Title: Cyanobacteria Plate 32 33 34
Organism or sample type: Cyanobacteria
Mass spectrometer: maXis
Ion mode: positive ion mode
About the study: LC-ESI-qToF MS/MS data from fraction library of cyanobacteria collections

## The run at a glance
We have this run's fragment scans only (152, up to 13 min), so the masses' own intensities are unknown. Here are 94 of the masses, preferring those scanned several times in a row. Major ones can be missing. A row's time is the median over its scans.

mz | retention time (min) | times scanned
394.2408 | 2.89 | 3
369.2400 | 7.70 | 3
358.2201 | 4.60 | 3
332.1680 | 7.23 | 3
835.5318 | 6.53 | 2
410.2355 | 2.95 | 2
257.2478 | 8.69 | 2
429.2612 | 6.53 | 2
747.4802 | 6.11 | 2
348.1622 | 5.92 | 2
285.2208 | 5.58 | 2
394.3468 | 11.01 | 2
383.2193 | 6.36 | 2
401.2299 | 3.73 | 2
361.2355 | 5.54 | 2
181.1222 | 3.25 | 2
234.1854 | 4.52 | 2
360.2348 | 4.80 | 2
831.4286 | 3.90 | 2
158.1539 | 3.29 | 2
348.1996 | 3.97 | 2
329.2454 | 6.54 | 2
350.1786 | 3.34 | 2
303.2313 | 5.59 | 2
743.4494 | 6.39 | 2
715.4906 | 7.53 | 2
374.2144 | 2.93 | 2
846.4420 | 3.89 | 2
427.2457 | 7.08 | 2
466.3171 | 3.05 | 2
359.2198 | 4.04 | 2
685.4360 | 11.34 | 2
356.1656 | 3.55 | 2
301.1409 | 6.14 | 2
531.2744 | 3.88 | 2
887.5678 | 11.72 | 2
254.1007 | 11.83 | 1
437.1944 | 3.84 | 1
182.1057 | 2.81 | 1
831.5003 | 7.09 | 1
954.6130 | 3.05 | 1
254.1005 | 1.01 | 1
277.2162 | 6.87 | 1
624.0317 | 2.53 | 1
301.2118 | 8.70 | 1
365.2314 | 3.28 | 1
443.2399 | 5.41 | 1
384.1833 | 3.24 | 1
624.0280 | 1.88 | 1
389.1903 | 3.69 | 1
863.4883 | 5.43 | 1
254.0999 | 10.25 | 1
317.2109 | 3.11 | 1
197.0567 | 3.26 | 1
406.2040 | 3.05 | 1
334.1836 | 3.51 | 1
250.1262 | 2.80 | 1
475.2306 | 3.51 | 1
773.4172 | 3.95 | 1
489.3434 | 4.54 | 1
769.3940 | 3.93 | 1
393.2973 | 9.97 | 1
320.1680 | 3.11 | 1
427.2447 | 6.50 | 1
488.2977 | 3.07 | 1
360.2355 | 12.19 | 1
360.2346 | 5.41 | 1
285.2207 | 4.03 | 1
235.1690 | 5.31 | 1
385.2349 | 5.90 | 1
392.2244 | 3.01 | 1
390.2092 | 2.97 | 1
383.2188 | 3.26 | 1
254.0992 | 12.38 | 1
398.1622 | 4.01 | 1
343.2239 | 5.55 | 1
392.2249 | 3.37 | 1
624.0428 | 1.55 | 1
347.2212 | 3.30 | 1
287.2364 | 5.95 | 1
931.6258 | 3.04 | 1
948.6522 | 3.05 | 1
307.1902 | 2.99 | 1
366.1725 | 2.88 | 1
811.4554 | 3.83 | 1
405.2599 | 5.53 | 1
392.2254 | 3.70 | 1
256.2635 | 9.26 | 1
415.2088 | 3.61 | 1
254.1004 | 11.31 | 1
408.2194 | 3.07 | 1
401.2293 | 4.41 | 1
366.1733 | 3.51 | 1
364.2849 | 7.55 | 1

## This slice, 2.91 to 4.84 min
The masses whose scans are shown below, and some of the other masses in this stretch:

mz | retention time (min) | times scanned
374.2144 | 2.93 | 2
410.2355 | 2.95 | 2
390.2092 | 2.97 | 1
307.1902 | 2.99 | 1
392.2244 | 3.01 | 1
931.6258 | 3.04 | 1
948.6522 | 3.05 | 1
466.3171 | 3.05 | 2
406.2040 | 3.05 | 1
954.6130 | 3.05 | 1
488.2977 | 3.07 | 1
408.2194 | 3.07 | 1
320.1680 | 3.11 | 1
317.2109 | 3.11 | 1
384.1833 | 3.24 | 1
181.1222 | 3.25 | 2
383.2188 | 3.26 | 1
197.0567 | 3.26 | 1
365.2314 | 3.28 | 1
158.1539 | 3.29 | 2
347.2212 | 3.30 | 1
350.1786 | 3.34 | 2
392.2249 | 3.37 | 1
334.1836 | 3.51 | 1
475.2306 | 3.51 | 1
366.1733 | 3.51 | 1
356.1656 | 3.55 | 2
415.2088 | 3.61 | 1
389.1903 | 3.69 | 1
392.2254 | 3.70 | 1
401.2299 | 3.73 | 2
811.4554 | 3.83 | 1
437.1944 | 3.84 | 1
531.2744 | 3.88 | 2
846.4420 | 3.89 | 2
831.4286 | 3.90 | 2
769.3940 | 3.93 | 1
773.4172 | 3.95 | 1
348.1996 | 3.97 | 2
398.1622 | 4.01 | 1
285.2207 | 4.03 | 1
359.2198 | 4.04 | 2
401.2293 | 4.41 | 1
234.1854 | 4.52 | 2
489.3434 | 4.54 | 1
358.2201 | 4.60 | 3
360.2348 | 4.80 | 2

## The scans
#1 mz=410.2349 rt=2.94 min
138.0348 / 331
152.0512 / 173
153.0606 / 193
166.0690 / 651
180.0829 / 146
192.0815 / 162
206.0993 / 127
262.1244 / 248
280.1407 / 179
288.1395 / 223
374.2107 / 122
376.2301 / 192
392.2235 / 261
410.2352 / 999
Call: Best ion formula, uncertain: C22H36NO4S+. This scan alone may not settle the call. (p = 0.78)

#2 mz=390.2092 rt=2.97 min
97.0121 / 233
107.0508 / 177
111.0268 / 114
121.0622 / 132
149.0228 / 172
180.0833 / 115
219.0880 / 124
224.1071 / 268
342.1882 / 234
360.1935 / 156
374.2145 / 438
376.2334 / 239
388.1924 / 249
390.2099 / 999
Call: Best ion formula, uncertain: C22H32NO3S+. This scan alone may not settle the call.

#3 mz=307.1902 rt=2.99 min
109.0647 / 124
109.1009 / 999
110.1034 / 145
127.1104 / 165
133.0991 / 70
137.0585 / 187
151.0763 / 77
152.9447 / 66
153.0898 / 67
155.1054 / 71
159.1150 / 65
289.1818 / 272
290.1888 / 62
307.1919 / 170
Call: Composition C18H27O4+; not identified further. This scan alone may not settle the call. (p = 0.94).
Possible structures for C18H26O4 [M+H]+ (probability):
- CC(=O)C=CC=C(C)C(=O)CC12OC1(C)CC(O)CC2(C)C: 11%
- CC1(C)CCCC(C)(C(=O)CCc2ccoc2)C1CC(=O)O: 3%
- not listed: 86%

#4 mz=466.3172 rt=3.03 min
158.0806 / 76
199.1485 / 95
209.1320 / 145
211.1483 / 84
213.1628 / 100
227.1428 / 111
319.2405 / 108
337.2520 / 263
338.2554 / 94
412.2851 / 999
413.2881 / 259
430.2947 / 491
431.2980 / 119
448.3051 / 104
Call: Level 2: glycocholic acid | C26H43NO6 | [M+H]+ | CC(CCC(=O)NCC(=O)O)C1CCC2C3C(O)CC4CC(O)CCC4(C)C3CC(O)C12C. Compound class: Lipids and lipid-like molecules / Steroids and steroid derivatives.

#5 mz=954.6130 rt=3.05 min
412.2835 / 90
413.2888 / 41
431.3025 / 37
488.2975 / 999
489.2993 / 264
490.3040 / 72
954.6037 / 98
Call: Composition C52H86N2NaO12+; not identified further. The selected precursor is its M+1 isotope peak. (p = 0.96)

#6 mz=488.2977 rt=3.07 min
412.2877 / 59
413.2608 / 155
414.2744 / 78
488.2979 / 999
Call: Appears at about the same time as scan 4, and the two masses fit one molecule, C26H43NO6, as [M+H]+ there and [M+Na]+ here. The ion is then C26H43NNaO6+.

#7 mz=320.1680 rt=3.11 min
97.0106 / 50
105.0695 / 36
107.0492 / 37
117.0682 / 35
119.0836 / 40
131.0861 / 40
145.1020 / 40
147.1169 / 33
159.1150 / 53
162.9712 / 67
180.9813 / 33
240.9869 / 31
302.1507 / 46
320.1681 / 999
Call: By mass alone: 147.1169 C11H15+, 145.1020 C11H13+, 131.0861 C10H11+, 105.0695 C8H9+.

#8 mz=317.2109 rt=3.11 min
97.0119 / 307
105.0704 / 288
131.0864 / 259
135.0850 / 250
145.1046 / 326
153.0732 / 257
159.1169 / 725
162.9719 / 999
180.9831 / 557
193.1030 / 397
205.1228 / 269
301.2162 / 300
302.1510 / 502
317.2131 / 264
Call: Best ion formula, uncertain: C20H29O3+. Some main peaks are unassigned, so the spectrum may be mixed.

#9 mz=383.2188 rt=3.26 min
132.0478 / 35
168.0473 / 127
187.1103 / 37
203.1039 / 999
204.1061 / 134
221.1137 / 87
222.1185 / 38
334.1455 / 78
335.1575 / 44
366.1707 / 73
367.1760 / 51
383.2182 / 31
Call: [2M+Na]+ of C11H16O2, probably Dihydroactinidiolide, CC1(C)CCCC2(C)OC(=O)C=C12. (p = 0.78) Class: Benzofurans. This ion alone may not settle the call.

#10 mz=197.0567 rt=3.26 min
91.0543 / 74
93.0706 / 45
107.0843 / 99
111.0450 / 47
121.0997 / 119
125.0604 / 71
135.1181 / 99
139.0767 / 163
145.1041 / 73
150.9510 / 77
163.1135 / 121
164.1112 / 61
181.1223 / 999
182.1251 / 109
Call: By mass alone: 125.0604 C7H9O2+, 91.0543 C7H7+.

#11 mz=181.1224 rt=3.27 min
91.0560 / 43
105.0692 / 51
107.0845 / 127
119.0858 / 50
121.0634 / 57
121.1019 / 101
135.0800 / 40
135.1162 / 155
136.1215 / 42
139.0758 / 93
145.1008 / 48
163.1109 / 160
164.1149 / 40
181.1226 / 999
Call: Elutes with scan 9, and together they fit one molecule, C11H16O2, as [2M+Na]+ there and [M+H]+ here. [M+H]+ of C11H16O2, probably Dihydroactinidiolide, CC1(C)CCCC2(C)OC(=O)C=C12. (p = 0.80). Class: Benzofurans.
Possible structures for C11H16O2 [M+H]+ (probability):
- Dihydroactinidiolide, CC1(C)CCCC2(C)OC(=O)C=C12: 80%
- not listed: 20%

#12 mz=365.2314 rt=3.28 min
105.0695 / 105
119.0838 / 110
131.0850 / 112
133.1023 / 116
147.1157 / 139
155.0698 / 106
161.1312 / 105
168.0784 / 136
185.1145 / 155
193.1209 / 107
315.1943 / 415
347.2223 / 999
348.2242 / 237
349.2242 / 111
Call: Ion C21H33O5+, likely [M+H]+ of C21H32O5; structure open. (p = 0.81)

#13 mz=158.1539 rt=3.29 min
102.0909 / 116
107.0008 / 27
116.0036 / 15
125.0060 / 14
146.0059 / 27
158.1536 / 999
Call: Ion C9H20NO+, likely [M+H]+ of C9H19NO; structure open. This scan alone may not settle the call. (p = 0.79)

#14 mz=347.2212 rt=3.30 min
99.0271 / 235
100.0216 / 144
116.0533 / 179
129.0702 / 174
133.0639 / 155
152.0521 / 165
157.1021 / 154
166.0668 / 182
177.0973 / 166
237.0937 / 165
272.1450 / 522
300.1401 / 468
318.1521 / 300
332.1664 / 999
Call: Best ion formula, uncertain: C21H31O4+. This scan alone may not settle the call. Some main peaks are unassigned, so the spectrum may be mixed.

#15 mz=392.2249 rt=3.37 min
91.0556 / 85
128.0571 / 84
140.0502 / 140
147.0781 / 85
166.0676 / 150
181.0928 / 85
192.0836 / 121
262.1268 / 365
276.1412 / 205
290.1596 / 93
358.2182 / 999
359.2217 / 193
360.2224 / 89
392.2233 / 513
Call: Best ion formula, uncertain: C25H30NO3+. This scan alone may not settle the call.

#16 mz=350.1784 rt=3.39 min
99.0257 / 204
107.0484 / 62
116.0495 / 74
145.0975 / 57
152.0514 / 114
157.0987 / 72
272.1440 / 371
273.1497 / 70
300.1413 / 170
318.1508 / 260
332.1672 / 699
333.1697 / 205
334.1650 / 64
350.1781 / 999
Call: Ion C19H28NO3S+, likely [M+H]+ of C19H27NO3S; structure open. (p = 0.70)

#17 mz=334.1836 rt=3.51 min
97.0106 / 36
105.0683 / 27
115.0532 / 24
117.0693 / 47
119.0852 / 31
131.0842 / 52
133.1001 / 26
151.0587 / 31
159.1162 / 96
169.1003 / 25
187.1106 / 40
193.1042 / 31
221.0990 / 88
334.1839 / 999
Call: Best ion formula, uncertain: C19H28NO2S+. (p = 0.63)

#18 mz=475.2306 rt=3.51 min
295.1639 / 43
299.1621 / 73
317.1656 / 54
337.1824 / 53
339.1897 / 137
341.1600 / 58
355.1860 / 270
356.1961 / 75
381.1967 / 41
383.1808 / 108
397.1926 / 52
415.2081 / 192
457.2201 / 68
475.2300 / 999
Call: Best ion formula, uncertain: C24H36NaO8+. (p = 0.55)

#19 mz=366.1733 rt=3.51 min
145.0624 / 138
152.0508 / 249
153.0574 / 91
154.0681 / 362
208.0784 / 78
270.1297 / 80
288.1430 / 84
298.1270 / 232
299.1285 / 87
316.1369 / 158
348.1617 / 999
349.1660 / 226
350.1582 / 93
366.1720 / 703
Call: Best ion formula, uncertain: C19H28NO4S+. (p = 0.51)

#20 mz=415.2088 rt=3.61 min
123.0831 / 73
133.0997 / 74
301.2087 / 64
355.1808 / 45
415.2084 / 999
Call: Best ion formula, uncertain: C22H32NaO6+. This scan alone may not settle the call.

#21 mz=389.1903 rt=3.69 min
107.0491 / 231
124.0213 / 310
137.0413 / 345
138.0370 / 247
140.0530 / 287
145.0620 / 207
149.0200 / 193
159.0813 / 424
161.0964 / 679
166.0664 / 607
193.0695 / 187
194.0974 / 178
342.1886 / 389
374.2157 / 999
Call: Unassigned.

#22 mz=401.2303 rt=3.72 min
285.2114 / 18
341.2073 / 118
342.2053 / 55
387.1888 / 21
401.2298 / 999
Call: Composition C22H34NaO5+; not identified further. (p = 0.96).
Possible structures for C22H34O5 [M+Na]+ (probability):
- vitexilactone, CC(=O)OC1CC(C)C(O)(CCC2=CC(=O)OC2)C2(C)CCCC(C)(C)C12: 43%
- CC(=O)OC1CC(C)C(O)(CCC2C=COC2=O)C2(C)CCCC(C)(C)C12: 5%
- CC(=O)OC1CC(C)C2(CCC3(CCOC3=O)O2)C2(C)CCCC(C)(C)C12: 4%
- not listed: 48%

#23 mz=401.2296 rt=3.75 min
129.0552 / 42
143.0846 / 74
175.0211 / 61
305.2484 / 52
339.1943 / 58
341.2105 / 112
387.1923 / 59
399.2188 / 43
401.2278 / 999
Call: Best ion formula, uncertain: C22H34NaO5+. (p = 0.85).
Possible structures for C22H34O5 [M+Na]+ (probability):
- vitexilactone, CC(=O)OC1CC(C)C(O)(CCC2=CC(=O)OC2)C2(C)CCCC(C)(C)C12: 23%
- CC(=O)OC1CC(C)C(O)(CCC2C=COC2=O)C2(C)CCCC(C)(C)C12: 9%
- Previtexilactone, CC(=O)OC1CC(C)C2(CCC3(COC(=O)C3)O2)C2(C)CCCC(C)(C)C12: 4%
- not listed: 64%

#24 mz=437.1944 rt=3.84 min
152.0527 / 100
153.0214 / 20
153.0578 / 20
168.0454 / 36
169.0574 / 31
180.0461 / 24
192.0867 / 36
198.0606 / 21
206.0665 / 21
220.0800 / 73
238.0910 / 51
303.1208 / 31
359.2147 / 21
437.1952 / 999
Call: Best ion formula, uncertain: C24H30NaO6+. This scan alone may not settle the call.

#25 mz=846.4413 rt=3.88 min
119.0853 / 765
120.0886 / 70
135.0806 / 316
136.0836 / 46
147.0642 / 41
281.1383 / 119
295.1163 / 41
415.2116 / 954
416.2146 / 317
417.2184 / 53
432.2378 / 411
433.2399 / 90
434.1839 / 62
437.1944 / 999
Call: Best ion formula, uncertain: C48H64NO12+. This ion alone may not settle the call. (p = 0.72)

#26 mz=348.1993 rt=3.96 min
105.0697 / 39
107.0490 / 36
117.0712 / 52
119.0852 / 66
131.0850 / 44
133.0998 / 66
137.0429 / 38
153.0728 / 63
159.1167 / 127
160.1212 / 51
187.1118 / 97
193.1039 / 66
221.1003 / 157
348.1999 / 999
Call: Best ion formula, uncertain: C20H30NO2S+. (p = 0.59)

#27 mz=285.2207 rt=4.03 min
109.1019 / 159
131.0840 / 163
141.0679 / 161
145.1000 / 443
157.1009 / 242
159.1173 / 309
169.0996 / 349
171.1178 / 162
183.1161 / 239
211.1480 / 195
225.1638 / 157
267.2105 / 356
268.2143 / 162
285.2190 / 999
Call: Composition C20H29O+; not identified further.

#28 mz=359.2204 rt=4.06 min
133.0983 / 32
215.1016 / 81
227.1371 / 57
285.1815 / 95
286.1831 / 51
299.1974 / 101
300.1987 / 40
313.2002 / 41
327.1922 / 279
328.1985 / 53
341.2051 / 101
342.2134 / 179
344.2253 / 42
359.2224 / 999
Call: Best ion formula, uncertain: C22H31O4+. This scan alone may not settle the call.

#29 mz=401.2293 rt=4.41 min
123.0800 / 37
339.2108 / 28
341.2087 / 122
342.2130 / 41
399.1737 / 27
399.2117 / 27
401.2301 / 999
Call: Ion C22H34NaO5+, likely [M+Na]+ of C22H34O5; structure open. (p = 0.73).
Possible structures for C22H34O5 [M+Na]+ (probability):
- vitexilactone, CC(=O)OC1CC(C)C(O)(CCC2=CC(=O)OC2)C2(C)CCCC(C)(C)C12: 44%
- CC(=O)OC1CC(C)C(O)(CCC2C=COC2=O)C2(C)CCCC(C)(C)C12: 6%
- CC(=O)OC1CC(C)C(O)(CCC2=CCOC2=O)C2(C)CCCC(C)(C)C12: 6%
- not listed: 44%

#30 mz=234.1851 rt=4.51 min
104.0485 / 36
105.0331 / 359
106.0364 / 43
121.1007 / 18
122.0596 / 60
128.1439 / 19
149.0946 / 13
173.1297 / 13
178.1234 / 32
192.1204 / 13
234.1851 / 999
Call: Tentatively N,N-dibutylbenzamide, CCCCN(CCCC)C(=O)c1ccccc1 (C15H23NO, [M+H]+). (p = 0.51). Class: Benzene and substituted derivatives.
Possible structures for C15H23NO [M+H]+ (probability):
- N,N-dibutylbenzamide, CCCCN(CCCC)C(=O)c1ccccc1: 51%
- not listed: 49%

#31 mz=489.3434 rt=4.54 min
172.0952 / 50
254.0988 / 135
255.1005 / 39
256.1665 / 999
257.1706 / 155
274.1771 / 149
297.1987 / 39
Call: Appears at about the same time as scan 30, and together they fit one molecule, C15H23NO, as [M+H]+ there and [2M+Na]+ here. So this ion is probably C30H46N2NaO2+.

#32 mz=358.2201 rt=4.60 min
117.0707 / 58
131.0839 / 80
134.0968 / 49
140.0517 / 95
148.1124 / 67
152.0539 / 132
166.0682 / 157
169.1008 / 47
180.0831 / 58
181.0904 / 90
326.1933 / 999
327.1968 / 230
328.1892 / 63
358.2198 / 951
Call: Ranked ion formulas (unconfirmed): C22H32NOS+ 0.23. Losses from the precursor: CH4O to 326.1933. By mass alone: 148.1124 C10H14N+, 117.0707 C9H9+.

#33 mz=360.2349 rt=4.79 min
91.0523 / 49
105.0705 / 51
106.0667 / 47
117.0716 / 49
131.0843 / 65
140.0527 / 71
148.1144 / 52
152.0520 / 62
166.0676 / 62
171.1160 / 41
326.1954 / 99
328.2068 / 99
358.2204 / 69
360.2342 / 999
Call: Best ion formula, uncertain: C22H34NOS+. This scan alone may not settle the call.

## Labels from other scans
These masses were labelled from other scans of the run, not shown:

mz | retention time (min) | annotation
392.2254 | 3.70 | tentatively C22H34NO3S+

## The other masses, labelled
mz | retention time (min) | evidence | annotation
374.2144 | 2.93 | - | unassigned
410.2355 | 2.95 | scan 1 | tentatively C22H36NO4S+
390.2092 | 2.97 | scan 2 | tentatively C22H32NO3S+
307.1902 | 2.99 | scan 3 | probably C18H27O4+
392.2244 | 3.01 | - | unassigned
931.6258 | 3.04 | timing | probably [2M+H]+ of the molecule that gives 466.3171 (putatively glycocholic acid)
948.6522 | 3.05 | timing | probably [2M+NH4]+ of the molecule that gives 466.3171 (putatively glycocholic acid)
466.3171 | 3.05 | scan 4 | putatively glycocholic acid, C26H43NO6 [M+H]+
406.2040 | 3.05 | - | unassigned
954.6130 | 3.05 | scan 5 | perhaps an isotope peak of C52H86N2NaO12+
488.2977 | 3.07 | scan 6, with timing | probably [M+Na]+ of the molecule that gives 466.3171 (putatively glycocholic acid)
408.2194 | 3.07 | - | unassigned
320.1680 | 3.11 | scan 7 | unassigned
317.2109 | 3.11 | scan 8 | tentatively C20H29O3+ (the spectrum may be mixed)
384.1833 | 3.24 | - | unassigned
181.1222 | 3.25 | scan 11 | likely Dihydroactinidiolide, C11H16O2 [M+H]+
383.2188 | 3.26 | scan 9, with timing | probably [2M+Na]+ of the molecule that gives 181.1222 (likely Dihydroactinidiolide)
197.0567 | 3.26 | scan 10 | unassigned
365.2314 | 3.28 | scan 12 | probably C21H32O5 [M+H]+
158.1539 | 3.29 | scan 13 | probably C9H19NO [M+H]+
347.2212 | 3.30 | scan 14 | tentatively C21H31O4+ (the spectrum may be mixed)
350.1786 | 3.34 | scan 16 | probably C19H27NO3S [M+H]+
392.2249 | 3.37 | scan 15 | tentatively C25H30NO3+
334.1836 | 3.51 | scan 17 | tentatively C19H28NO2S+
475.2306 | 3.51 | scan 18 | tentatively C24H36NaO8+
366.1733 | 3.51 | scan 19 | tentatively C19H28NO4S+
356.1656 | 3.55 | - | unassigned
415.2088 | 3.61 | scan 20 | tentatively C22H32NaO6+
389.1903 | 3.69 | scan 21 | unassigned
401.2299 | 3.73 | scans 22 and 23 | C22H34NaO5+
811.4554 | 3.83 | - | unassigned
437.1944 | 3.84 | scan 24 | tentatively C24H30NaO6+
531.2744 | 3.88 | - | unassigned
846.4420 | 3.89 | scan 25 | tentatively C48H64NO12+
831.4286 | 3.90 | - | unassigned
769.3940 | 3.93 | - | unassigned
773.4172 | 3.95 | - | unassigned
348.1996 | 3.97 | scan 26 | tentatively C20H30NO2S+
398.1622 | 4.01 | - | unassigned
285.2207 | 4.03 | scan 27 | probably C20H29O+
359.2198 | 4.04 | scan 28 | tentatively C22H31O4+
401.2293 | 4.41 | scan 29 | probably C22H34O5 [M+Na]+
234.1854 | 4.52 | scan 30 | tentatively N,N-dibutylbenzamide, C15H23NO [M+H]+, usually a lab contaminant
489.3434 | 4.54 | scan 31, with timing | probably [2M+Na]+ of the molecule that gives 234.1854 (tentatively N,N-dibutylbenzamide), usually a lab contaminant
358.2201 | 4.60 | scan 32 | unassigned
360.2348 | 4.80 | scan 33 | tentatively C22H34NOS+

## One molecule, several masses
- At 3.05 min, 4 masses probably come from one molecule, putatively glycocholic acid (C26H43NO6): 466.3171 [M+H]+, 488.2977 [M+Na]+, 931.6258 [2M+H]+ and 948.6522 [2M+NH4]+.
- At 3.25 min, 2 masses probably come from one molecule, likely Dihydroactinidiolide (C11H16O2): 181.1222 [M+H]+ and 383.2188 [2M+Na]+.
- At 4.52 min, 2 masses probably come from one molecule, tentatively N,N-dibutylbenzamide (C15H23NO), usually a lab contaminant: 234.1854 [M+H]+ and 489.3434 [2M+Na]+.